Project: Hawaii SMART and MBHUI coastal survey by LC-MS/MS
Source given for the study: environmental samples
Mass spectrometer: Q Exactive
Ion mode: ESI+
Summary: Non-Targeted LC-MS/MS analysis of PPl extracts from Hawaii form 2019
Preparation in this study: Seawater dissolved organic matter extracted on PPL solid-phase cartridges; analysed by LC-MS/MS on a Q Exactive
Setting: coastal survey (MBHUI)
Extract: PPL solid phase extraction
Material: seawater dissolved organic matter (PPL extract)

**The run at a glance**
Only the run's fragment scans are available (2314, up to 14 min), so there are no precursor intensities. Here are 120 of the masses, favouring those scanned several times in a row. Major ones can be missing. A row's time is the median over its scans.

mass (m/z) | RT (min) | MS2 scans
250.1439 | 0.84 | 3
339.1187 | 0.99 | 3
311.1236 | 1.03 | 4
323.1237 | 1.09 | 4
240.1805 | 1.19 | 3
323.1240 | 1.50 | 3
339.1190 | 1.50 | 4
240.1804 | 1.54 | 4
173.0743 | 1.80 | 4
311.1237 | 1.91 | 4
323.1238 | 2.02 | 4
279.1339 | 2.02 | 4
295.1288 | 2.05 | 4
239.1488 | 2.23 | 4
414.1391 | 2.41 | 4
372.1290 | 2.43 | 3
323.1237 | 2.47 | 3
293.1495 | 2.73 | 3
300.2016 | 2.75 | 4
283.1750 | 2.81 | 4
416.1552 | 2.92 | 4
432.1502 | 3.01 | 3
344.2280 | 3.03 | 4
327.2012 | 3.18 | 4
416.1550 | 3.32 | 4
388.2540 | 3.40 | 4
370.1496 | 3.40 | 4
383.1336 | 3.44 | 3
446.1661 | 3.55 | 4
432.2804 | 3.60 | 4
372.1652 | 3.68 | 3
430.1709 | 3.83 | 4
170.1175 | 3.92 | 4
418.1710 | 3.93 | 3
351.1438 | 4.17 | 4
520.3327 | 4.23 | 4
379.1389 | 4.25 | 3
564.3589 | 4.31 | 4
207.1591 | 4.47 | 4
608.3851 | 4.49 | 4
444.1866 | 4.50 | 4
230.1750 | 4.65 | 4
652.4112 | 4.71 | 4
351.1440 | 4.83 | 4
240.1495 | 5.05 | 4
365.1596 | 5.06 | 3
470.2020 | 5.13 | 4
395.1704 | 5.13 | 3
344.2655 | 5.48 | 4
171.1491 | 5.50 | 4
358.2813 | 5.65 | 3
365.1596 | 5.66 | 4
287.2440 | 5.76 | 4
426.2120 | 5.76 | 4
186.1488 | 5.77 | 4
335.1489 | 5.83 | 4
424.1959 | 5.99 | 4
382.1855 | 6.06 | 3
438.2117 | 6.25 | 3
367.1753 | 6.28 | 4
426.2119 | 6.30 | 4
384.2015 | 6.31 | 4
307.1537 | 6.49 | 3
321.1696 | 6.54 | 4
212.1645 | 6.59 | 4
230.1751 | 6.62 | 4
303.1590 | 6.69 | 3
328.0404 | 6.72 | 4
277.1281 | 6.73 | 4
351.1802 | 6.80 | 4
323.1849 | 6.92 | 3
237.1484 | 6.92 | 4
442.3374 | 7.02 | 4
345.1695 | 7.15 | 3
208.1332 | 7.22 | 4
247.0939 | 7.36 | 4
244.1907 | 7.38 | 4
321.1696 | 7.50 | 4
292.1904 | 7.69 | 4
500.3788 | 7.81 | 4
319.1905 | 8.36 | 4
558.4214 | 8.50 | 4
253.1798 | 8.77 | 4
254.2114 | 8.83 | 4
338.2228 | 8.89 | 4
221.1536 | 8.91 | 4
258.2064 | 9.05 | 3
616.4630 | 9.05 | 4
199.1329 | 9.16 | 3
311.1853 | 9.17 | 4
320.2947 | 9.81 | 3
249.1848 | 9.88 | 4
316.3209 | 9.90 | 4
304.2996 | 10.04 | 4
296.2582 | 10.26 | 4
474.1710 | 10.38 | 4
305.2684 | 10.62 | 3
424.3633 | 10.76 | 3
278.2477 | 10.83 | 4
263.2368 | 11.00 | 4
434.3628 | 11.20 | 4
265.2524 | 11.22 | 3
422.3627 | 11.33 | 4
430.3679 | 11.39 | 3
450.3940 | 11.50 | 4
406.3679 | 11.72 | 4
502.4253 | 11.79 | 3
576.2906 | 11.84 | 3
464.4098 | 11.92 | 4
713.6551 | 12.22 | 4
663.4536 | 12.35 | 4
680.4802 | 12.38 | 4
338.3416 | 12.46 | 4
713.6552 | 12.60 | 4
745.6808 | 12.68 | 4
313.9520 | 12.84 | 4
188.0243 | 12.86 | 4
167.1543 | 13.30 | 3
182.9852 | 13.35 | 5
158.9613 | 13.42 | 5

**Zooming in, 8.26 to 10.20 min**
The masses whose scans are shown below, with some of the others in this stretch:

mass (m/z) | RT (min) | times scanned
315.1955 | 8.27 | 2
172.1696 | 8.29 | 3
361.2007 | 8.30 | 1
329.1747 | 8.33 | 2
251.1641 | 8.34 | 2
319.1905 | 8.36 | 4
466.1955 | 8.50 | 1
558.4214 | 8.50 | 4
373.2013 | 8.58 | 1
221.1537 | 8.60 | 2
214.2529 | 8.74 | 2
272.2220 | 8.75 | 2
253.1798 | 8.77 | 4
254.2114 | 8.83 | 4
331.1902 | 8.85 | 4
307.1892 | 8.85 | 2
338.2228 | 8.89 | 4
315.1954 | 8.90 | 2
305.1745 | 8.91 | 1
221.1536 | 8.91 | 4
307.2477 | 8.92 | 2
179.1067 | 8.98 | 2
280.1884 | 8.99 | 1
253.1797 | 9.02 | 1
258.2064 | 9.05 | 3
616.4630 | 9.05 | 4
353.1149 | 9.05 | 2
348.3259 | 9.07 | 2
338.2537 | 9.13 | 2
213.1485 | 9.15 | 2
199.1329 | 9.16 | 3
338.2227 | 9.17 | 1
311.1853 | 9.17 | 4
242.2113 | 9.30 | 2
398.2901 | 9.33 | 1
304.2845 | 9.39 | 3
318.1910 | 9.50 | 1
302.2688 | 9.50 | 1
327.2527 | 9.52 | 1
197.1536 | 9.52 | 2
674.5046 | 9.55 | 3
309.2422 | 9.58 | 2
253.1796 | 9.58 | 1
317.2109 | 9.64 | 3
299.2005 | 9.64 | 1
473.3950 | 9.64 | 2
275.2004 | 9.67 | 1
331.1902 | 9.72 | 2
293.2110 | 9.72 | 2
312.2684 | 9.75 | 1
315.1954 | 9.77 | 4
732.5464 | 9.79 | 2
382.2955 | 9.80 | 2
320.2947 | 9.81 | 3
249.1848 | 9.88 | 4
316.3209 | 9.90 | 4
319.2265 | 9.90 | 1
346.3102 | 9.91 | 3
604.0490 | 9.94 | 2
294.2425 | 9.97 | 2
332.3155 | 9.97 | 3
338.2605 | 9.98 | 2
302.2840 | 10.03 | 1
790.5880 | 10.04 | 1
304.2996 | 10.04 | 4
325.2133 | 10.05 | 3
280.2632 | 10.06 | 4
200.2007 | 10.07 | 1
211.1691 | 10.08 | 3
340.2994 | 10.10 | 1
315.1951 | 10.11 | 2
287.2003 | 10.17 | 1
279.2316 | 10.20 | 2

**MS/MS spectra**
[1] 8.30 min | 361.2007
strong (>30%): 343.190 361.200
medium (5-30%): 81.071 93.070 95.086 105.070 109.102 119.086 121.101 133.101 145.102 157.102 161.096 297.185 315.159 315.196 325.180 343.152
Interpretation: Ion formula C21H29O5+; adduct and structure open. Estimated probability 1.00.
Peaks:
361.200 precursor
315.196 C20H27O3+ (loss of CH2O2)
315.159 C19H23O4+ (loss of C2H6O)
297.185 C20H25O2+ (loss of CH2O2 + H2O)
161.096 C11H13O+
157.102 C12H13+
145.102 C11H13+
133.101 C10H13+
121.101 C9H13+
119.086 C9H11+
109.102 C8H13+
105.070 C8H9+
95.086 C7H11+
93.070 C7H9+
81.071 C6H9+

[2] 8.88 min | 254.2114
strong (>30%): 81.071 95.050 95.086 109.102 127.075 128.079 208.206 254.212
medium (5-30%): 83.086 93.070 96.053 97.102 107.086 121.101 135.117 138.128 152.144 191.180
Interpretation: Ion formula C15H28NO2+; adduct and structure open. Estimated probability 0.97.
Peaks:
254.212 precursor
208.206 C14H26N+ (loss of CH2O2)
191.180 C14H23+ (loss of CH5NO2)
152.144 C10H18N+
138.128 C9H16N+
135.117 C10H15+
127.075 C7H11O2+
121.101 C9H13+
109.102 C8H13+
107.086 C8H11+
97.102 C7H13+
95.086 C7H11+
95.050 C6H7O+
93.070 C7H9+
83.086 C6H11+
81.071 C6H9+

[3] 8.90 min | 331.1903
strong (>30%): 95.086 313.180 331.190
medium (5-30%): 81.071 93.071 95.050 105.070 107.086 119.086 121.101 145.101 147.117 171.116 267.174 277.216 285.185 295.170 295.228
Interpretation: Ion formula C20H27O4+; adduct and structure open. Estimated probability 1.00.
Peaks:
331.190 precursor
313.180 C20H25O3+ (loss of H2O)
295.170 C20H23O2+ (loss of 2 H2O)
285.185 C19H25O2+ (loss of CH2O2)
267.174 C19H23O+ (loss of CH2O2 + H2O)
171.116 C13H15+
147.117 C11H15+
145.101 C11H13+
121.101 C9H13+
119.086 C9H11+
107.086 C8H11+
105.070 C8H9+
95.086 C7H11+
95.050 C6H7O+
93.071 C7H9+
81.071 C6H9+

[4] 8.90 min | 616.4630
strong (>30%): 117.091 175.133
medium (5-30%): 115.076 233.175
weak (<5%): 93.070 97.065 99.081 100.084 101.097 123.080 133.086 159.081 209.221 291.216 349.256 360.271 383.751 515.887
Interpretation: [M+NH4]+ of C30H62O11: PPG (10), CC(O)COC(C)COC(C)COC(C)COC(C)COC(C)COC(C)COC(C)COC(C)COC(C)CO, or an isomer much like it. Estimated probability 0.93.
Peaks:
233.175 C12H25O4+
175.133 C9H19O3+
117.091 C6H13O2+
115.076 C6H11O2+
99.081 C6H11O+
97.065 C6H9O+
Ranked candidates for C30H62O11 [M+NH4]+:
PPG (10), CC(O)COC(C)COC(C)COC(C)COC(C)COC(C)COC(C)COC(C)COC(C)COC(C)CO 0.47
CC(O)COC(C)COC(C)COC(C)COC(C)COCC(C)OCC(C)OCC(C)OCC(C)OCC(C)O 0.10
something else 0.43

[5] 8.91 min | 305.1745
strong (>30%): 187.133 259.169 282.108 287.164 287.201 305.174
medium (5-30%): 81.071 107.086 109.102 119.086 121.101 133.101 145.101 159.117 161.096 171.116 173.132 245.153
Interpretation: Ion formula C18H25O4+; adduct and structure open. Estimated probability 1.00.
Peaks:
305.174 precursor
287.164 C18H23O3+ (loss of H2O)
259.169 C17H23O2+ (loss of CH2O2)
187.133 C10H19O3+
173.132 C13H17+
171.116 C13H15+
161.096 C11H13O+
159.117 C12H15+
145.101 C11H13+
133.101 C10H13+
121.101 C9H13+
119.086 C9H11+
109.102 C8H13+
107.086 C8H11+
81.071 C6H9+

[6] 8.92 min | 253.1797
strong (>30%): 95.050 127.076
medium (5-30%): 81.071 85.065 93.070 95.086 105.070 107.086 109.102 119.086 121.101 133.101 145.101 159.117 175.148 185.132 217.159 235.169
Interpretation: Ion formula C15H25O3+; adduct and structure open. Estimated probability 1.00.
Peaks:
235.169 C15H23O2+ (loss of H2O)
217.159 C15H21O+ (loss of 2 H2O)
185.132 C14H17+
175.148 C13H19+ (loss of C2H6O3)
159.117 C12H15+
133.101 C10H13+
127.076 C7H11O2+
121.101 C9H13+
119.086 C9H11+
109.102 C8H13+
107.086 C8H11+
105.070 C8H9+
95.086 C7H11+
95.050 C6H7O+
93.070 C7H9+
85.065 C5H9O+
81.071 C6H9+

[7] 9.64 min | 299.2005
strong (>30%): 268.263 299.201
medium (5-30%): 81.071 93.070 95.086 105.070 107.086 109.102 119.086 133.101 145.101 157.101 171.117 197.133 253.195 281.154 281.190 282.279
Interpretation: Ion formula C20H27O2+; adduct and structure open. Estimated probability 1.00.
Peaks:
299.201 precursor
281.190 C20H25O+ (loss of H2O)
253.195 C19H25+ (loss of CH2O2)
197.133 C15H17+
171.117 C13H15+
157.101 C12H13+
145.101 C11H13+
133.101 C10H13+
119.086 C9H11+
109.102 C8H13+
107.086 C8H11+
105.070 C8H9+
95.086 C7H11+
93.070 C7H9+
81.071 C6H9+

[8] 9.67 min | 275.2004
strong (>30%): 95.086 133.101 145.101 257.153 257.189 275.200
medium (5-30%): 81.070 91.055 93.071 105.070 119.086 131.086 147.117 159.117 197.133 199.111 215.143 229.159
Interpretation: Ion formula C18H27O2+; adduct and structure open. Estimated probability 1.00.
Peaks:
275.200 precursor
229.159 C16H21O+ (loss of C2H6O)
215.143 C15H19O+ (loss of C3H8O)
197.133 C15H17+
159.117 C12H15+
147.117 C11H15+
145.101 C11H13+
133.101 C10H13+
131.086 C10H11+
119.086 C9H11+
105.070 C8H9+
95.086 C7H11+
93.071 C7H9+
91.055 C7H7+
81.070 C6H9+

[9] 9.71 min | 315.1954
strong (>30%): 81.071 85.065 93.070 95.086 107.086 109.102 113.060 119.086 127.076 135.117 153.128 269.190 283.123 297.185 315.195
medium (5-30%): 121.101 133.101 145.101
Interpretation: Ion formula C20H27O3+; adduct and structure open. Estimated probability 1.00.
Peaks:
315.195 precursor
297.185 C20H25O2+ (loss of H2O)
153.128 C10H17O+
145.101 C11H13+
135.117 C10H15+
133.101 C10H13+
127.076 C7H11O2+
121.101 C9H13+
119.086 C9H11+
113.060 C6H9O2+
109.102 C8H13+
107.086 C8H11+
95.086 C7H11+
93.070 C7H9+
85.065 C5H9O+
81.071 C6H9+

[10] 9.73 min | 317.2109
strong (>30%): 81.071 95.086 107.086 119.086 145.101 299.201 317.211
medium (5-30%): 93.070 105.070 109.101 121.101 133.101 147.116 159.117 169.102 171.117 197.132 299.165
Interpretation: Ion formula C20H29O3+; adduct and structure open. Estimated probability 1.00.
Peaks:
317.211 precursor
299.201 C20H27O2+ (loss of H2O)
197.132 C15H17+
171.117 C13H15+
169.102 C13H13+
159.117 C12H15+
147.116 C11H15+
145.101 C11H13+
133.101 C10H13+
121.101 C9H13+
119.086 C9H11+
109.101 C8H13+
107.086 C8H11+
105.070 C8H9+
95.086 C7H11+
93.070 C7H9+
81.071 C6H9+

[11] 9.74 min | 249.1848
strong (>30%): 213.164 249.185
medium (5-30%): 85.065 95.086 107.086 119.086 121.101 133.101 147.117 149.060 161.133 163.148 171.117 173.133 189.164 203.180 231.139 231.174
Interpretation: Ion formula C16H25O2+; adduct and structure open. Estimated probability 1.00.
Peaks:
249.185 precursor
231.174 C16H23O+ (loss of H2O)
213.164 C16H21+ (loss of 2 H2O)
203.180 C15H23+ (loss of CH2O2)
189.164 C14H21+ (loss of C2H4O2)
173.133 C13H17+ (loss of C3H8O2)
171.117 C13H15+
163.148 C12H19+ (loss of C4H6O2)
161.133 C12H17+ (loss of C4H8O2)
149.060 C9H9O2+
147.117 C11H15+
133.101 C10H13+
121.101 C9H13+
119.086 C9H11+
107.086 C8H11+
95.086 C7H11+
85.065 C5H9O+

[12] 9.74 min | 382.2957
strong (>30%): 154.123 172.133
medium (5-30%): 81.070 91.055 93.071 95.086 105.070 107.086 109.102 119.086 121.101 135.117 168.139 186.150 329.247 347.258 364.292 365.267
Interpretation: Ion formula C22H40NO4+; adduct and structure open. Estimated probability 0.97.
Peaks:
186.150 C10H20NO2+
172.133 C9H18NO2+
168.139 C10H18NO+
154.123 C9H16NO+
135.117 C10H15+
121.101 C9H13+
119.086 C9H11+
109.102 C8H13+
107.086 C8H11+
105.070 C8H9+
95.086 C7H11+
93.071 C7H9+
91.055 C7H7+
81.070 C6H9+

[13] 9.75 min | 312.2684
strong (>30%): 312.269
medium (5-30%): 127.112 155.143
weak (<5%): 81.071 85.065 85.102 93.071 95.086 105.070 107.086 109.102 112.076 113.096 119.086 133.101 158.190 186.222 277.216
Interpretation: Low-mass fragments fit 119.086 C9H11+, 112.076 C6H10NO+, 109.102 C8H13+, 107.086 C8H11+, 95.086 C7H11+, 93.071 C7H9+, 85.102 C6H13+, 85.065 C5H9O+, 81.071 C6H9+. Formula: undetermined. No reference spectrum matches.

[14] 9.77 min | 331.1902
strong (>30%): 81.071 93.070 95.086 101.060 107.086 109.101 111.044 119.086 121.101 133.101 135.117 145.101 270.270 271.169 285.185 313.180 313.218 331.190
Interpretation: Ion formula C20H27O4+; adduct and structure open. Estimated probability 1.00.
Peaks:
331.190 precursor
313.180 C20H25O3+ (loss of H2O)
285.185 C19H25O2+ (loss of CH2O2)
271.169 C18H23O2+ (loss of C2H4O2)
145.101 C11H13+
135.117 C10H15+
133.101 C10H13+
121.101 C9H13+
119.086 C9H11+
111.044 C6H7O2+
109.101 C8H13+
107.086 C8H11+
101.060 C5H9O2+
95.086 C7H11+
93.070 C7H9+
81.071 C6H9+

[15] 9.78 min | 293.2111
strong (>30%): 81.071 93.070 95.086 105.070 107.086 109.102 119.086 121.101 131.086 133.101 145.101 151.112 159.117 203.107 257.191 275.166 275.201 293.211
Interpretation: Ion formula C18H29O3+; adduct and structure open. Estimated probability 1.00.
Peaks:
293.211 precursor
275.201 C18H27O2+ (loss of H2O)
257.191 C18H25O+ (loss of 2 H2O)
159.117 C12H15+
151.112 C10H15O+
145.101 C11H13+
133.101 C10H13+
131.086 C10H11+
121.101 C9H13+
119.086 C9H11+
109.102 C8H13+
107.086 C8H11+
105.070 C8H9+
95.086 C7H11+
93.070 C7H9+
81.071 C6H9+

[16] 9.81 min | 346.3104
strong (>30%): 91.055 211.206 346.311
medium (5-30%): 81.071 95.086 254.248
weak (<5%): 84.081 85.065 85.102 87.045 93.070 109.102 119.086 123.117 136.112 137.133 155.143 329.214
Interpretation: Ion formula C23H40NO+; adduct and structure open. Estimated probability 0.97.
Peaks:
346.311 precursor
254.248 C16H32NO+ (loss of C7H8)
211.206 C14H27O+
155.143 C10H19O+
136.112 C9H14N+
119.086 C9H11+
109.102 C8H13+
95.086 C7H11+
91.055 C7H7+
85.102 C6H13+
85.065 C5H9O+
84.081 C5H10N+
81.071 C6H9+
Ranked candidates for C23H40NO [M]+:
CCCCCCCCCC(=O)CCCC[N+](C)(C)Cc1ccccc1 (in silico) 0.12
something else 0.88

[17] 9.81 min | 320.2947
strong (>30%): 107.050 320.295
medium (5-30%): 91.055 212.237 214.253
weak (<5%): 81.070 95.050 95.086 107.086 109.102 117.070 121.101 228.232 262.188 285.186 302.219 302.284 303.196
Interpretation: Ion formula C21H38NO+; adduct and structure open. Estimated probability 1.00.
Peaks:
320.295 precursor
228.232 C14H30NO+ (loss of C7H8)
214.253 C14H32N+
212.237 C14H30N+
109.102 C8H13+
107.050 C7H7O+
91.055 C7H7+

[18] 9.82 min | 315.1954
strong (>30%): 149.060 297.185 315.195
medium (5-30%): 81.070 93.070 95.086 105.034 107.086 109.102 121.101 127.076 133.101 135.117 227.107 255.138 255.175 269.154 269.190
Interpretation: Ion formula C20H27O3+; adduct and structure open. Estimated probability 1.00.
Peaks:
315.195 precursor
269.154 C18H21O2+ (loss of C2H6O)
255.175 C18H23O+ (loss of C2H4O2)
255.138 C17H19O2+ (loss of C3H8O)
227.107 C15H15O2+ (loss of C5H12O)
149.060 C9H9O2+
135.117 C10H15+
133.101 C10H13+
127.076 C7H11O2+
121.101 C9H13+
109.102 C8H13+
107.086 C8H11+
105.034 C7H5O+
95.086 C7H11+
93.070 C7H9+
81.070 C6H9+

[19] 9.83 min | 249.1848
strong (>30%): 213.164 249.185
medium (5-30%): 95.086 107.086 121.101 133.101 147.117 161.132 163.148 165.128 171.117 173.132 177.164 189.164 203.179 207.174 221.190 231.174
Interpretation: Ion formula C16H25O2+; adduct and structure open. Estimated probability 1.00.
Peaks:
249.185 precursor
231.174 C16H23O+ (loss of H2O)
221.190 C15H25O+ (loss of CO)
213.164 C16H21+ (loss of 2 H2O)
207.174 C14H23O+ (loss of C2H2O)
203.179 C15H23+ (loss of CH2O2)
189.164 C14H21+ (loss of C2H4O2)
177.164 C13H21+ (loss of C3H4O2)
173.132 C13H17+ (loss of C3H8O2)
171.117 C13H15+
165.128 C11H17O+ (loss of C5H8O)
163.148 C12H19+ (loss of C4H6O2)
161.132 C12H17+ (loss of C4H8O2)
147.117 C11H15+
133.101 C10H13+
121.101 C9H13+
107.086 C8H11+
95.086 C7H11+

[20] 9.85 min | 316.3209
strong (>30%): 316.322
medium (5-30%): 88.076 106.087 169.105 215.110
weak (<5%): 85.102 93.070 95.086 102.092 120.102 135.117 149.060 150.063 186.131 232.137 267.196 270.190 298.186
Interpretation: Ion formula C19H42NO2+; adduct and structure open. Estimated probability 0.91.
Peaks:
316.322 precursor
135.117 C10H15+
95.086 C7H11+
93.070 C7H9+
85.102 C6H13+

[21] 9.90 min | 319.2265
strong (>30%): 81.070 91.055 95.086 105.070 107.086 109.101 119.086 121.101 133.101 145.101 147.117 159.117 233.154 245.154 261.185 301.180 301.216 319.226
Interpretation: Ion formula C20H31O3+; adduct and structure open. Estimated probability 1.00.
Peaks:
319.226 precursor
245.154 C16H21O2+ (loss of C4H10O)
233.154 C15H21O2+ (loss of C5H10O)
159.117 C12H15+
147.117 C11H15+
145.101 C11H13+
133.101 C10H13+
121.101 C9H13+
119.086 C9H11+
109.101 C8H13+
107.086 C8H11+
105.070 C8H9+
95.086 C7H11+
91.055 C7H7+
81.070 C6H9+

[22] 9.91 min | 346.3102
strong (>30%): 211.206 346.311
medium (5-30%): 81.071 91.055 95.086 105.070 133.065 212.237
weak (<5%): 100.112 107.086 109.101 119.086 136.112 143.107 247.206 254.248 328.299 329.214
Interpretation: C23H40NO+; most likely C23H40NO as [M]+. No structure assigned. Estimated probability 0.91. Class: Benzene and substituted derivatives.
Peaks:
346.311 precursor
247.206 C17H27O+ (loss of C6H13N)
212.237 C14H30N+
211.206 C14H27O+
136.112 C9H14N+
133.065 C9H9O+
119.086 C9H11+
109.101 C8H13+
107.086 C8H11+
105.070 C8H9+
100.112 C6H14N+
95.086 C7H11+
91.055 C7H7+
81.071 C6H9+
Ranked candidates for C23H40NO [M]+:
CCCCCCCCCCC(=O)CCC[N+](C)(C)Cc1ccccc1 (in silico) 0.17
something else 0.83

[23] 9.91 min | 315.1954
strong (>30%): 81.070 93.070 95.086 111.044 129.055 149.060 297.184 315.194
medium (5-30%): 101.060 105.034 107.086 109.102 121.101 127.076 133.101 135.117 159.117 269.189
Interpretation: Ion formula C20H27O3+; adduct and structure open. Estimated probability 1.00.
Peaks:
315.194 precursor
159.117 C12H15+
149.060 C9H9O2+
135.117 C10H15+
133.101 C10H13+
129.055 C6H9O3+
127.076 C7H11O2+
121.101 C9H13+
111.044 C6H7O2+
109.102 C8H13+
107.086 C8H11+
105.034 C7H5O+
101.060 C5H9O2+
95.086 C7H11+
93.070 C7H9+
81.070 C6H9+

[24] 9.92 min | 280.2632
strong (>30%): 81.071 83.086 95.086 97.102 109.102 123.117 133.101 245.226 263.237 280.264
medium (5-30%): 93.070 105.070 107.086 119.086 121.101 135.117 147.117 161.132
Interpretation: Ion formula C18H34NO+; adduct and structure open. Estimated probability 0.99.
Peaks:
280.264 precursor
263.237 C18H31O+ (loss of NH3)
245.226 C18H29+ (loss of H2O + NH3)
147.117 C11H15+
135.117 C10H15+
133.101 C10H13+
123.117 C9H15+
121.101 C9H13+
119.086 C9H11+
109.102 C8H13+
107.086 C8H11+
105.070 C8H9+
97.102 C7H13+
95.086 C7H11+
93.070 C7H9+
83.086 C6H11+
81.071 C6H9+

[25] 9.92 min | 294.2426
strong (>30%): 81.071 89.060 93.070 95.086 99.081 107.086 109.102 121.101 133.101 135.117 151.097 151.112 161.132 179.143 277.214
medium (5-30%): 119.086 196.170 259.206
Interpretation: Ion formula C18H32NO2+; adduct and structure open. Estimated probability 1.00.
Peaks:
196.170 C12H22NO+ (loss of C6H10O)
179.143 C12H19O+
161.132 C12H17+
151.112 C10H15O+
135.117 C10H15+
133.101 C10H13+
121.101 C9H13+
119.086 C9H11+
109.102 C8H13+
107.086 C8H11+
99.081 C6H11O+
95.086 C7H11+
93.070 C7H9+
81.071 C6H9+

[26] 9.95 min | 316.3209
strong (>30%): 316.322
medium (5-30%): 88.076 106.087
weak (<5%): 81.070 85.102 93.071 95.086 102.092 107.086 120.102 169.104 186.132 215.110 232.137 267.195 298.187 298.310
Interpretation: Ion formula C19H42NO2+; adduct and structure open. Estimated probability 1.00.
Peaks:
316.322 precursor
95.086 C7H11+
85.102 C6H13+

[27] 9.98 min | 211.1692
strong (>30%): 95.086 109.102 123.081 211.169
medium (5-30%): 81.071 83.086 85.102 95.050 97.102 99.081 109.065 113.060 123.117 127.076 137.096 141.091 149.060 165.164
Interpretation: C13H23O2+; most likely C13H22O2 as [M+H]+. No structure assigned. Estimated probability 0.99.
Peaks:
211.169 precursor
165.164 C12H21+ (loss of CH2O2)
141.091 C8H13O2+ (loss of C5H10)
137.096 C9H13O+ (loss of C4H10O)
127.076 C7H11O2+ (loss of C6H12)
123.117 C9H15+ (loss of C4H8O2)
123.081 C8H11O+ (loss of C5H12O)
113.060 C6H9O2+ (loss of C7H14)
109.102 C8H13+
109.065 C7H9O+
99.081 C6H11O+
97.102 C7H13+
95.086 C7H11+
95.050 C6H7O+
85.102 C6H13+
83.086 C6H11+
81.071 C6H9+

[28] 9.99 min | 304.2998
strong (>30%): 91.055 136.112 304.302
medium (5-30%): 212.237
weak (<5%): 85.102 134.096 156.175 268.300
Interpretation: C21H38N+; most likely C21H38N as [M]+. No structure assigned. Estimated probability 0.90.
Peaks:
304.302 precursor
212.237 C14H30N+ (loss of C7H8)
136.112 C9H14N+
91.055 C7H7+

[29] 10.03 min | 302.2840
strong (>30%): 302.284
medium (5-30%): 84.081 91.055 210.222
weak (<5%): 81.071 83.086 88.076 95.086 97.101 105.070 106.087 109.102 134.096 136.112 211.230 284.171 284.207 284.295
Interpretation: C21H36N+; most likely C21H36N as [M]+. No structure assigned. Estimated probability 0.85. Class: Benzene and substituted derivatives.
Peaks:
302.284 precursor
210.222 C14H28N+ (loss of C7H8)
136.112 C9H14N+
134.096 C9H12N+
109.102 C8H13+
105.070 C8H9+
97.101 C7H13+
95.086 C7H11+
91.055 C7H7+
84.081 C5H10N+
83.086 C6H11+
81.071 C6H9+

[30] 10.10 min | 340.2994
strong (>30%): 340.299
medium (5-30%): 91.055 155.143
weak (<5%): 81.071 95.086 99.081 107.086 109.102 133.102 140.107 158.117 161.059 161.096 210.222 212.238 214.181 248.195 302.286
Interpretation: Low-mass fragments fit 140.107 C8H14NO+, 133.102 C10H13+, 109.102 C8H13+, 107.086 C8H11+, 99.081 C6H11O+, 95.086 C7H11+, 91.055 C7H7+, 81.071 C6H9+. Formula: undetermined. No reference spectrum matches.

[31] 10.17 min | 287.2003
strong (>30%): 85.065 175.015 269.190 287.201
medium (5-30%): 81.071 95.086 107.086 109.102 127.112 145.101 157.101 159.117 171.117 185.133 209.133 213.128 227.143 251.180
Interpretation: Ion formula C19H27O2+; adduct and structure open. Estimated probability 1.00.
Peaks:
287.201 precursor
269.190 C19H25O+ (loss of H2O)
251.180 C19H23+ (loss of 2 H2O)
227.143 C16H19O+ (loss of C3H8O)
213.128 C15H17O+ (loss of C4H10O)
209.133 C16H17+
185.133 C14H17+
171.117 C13H15+
159.117 C12H15+
157.101 C12H13+
145.101 C11H13+
127.112 C8H15O+
109.102 C8H13+
107.086 C8H11+
95.086 C7H11+
85.065 C5H9O+
81.071 C6H9+

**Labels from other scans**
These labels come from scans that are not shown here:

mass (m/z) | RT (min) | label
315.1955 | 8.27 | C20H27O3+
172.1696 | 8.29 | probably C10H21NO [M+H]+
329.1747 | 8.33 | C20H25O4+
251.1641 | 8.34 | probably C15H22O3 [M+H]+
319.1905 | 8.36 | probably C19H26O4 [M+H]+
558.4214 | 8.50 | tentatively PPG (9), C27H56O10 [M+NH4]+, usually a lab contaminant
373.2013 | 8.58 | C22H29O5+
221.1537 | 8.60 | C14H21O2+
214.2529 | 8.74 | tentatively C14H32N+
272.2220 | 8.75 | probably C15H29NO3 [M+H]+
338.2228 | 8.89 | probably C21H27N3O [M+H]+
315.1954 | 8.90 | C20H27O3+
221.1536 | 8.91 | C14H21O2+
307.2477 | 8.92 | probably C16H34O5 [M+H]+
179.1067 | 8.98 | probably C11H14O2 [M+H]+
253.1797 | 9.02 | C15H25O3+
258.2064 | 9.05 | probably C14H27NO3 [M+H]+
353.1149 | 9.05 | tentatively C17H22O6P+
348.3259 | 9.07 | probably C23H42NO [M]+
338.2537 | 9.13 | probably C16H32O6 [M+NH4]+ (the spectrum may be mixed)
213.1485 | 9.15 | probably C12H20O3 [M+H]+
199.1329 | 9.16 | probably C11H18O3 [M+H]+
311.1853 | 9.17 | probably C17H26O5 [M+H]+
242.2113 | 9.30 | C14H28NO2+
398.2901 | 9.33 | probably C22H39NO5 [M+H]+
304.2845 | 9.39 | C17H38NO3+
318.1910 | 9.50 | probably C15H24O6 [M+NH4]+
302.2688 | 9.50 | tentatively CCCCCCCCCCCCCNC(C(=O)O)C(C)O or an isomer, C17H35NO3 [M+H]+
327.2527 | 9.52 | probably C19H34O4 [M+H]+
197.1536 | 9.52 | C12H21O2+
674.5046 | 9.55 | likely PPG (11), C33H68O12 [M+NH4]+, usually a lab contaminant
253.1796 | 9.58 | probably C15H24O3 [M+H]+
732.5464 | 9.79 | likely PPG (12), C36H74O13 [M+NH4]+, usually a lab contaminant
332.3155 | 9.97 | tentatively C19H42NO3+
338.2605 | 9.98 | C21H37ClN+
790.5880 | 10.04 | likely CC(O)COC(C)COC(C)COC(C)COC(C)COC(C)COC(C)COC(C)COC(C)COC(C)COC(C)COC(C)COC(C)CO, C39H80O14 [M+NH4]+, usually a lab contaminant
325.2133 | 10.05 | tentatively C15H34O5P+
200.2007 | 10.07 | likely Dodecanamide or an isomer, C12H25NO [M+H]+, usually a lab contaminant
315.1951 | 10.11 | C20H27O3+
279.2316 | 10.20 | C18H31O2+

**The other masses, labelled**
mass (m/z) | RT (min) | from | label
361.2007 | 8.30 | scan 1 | C21H29O5+
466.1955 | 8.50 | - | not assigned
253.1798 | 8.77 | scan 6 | C15H25O3+
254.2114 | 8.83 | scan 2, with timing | probably [M+H-H2O]+ of the molecule that gives 272.2220 (C15H29NO3)
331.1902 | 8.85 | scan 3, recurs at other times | C20H27O4+ (perhaps background, or a peak's tail)
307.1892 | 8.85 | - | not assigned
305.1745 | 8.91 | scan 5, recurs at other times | C18H25O4+ (perhaps background, or a peak's tail)
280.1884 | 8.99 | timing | probably [M+Na]+ of the molecule that gives 258.2064 (C14H27NO3)
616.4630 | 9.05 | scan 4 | PPG (10) or an isomer, C30H62O11 [M+NH4]+, usually a lab contaminant
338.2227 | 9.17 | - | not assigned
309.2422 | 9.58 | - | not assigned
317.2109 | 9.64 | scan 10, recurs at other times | C20H29O3+ (perhaps background, or a peak's tail)
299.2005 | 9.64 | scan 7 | C20H27O2+
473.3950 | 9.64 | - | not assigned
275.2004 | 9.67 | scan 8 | C18H27O2+
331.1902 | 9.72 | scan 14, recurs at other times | C20H27O4+ (perhaps background, or a peak's tail)
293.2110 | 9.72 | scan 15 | C18H29O3+
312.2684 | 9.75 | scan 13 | not assigned
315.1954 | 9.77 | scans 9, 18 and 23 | C20H27O3+
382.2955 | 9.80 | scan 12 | C22H40NO4+
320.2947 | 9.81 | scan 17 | C21H38NO+
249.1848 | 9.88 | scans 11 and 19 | C16H25O2+
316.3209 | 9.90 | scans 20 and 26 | C19H42NO2+
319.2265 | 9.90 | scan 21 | C20H31O3+
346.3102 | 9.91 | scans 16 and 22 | probably C23H40NO [M]+
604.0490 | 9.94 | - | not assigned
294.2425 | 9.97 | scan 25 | C18H32NO2+
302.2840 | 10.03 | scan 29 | probably C21H36N [M]+
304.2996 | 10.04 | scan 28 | probably C21H38N [M]+
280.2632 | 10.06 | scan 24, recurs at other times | C18H34NO+ (perhaps background, or a peak's tail)
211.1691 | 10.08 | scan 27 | probably C13H22O2 [M+H]+
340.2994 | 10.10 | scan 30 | not assigned
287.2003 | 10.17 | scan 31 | C19H27O2+

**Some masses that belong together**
- At 8.75 min, 2 masses probably come from one molecule, C15H29NO3: 272.2220 [M+H]+ and 254.2114 [M+H-H2O]+.
- At 9.05 min, 2 masses probably come from one molecule, C14H27NO3: 258.2064 [M+H]+ and 280.1884 [M+Na]+.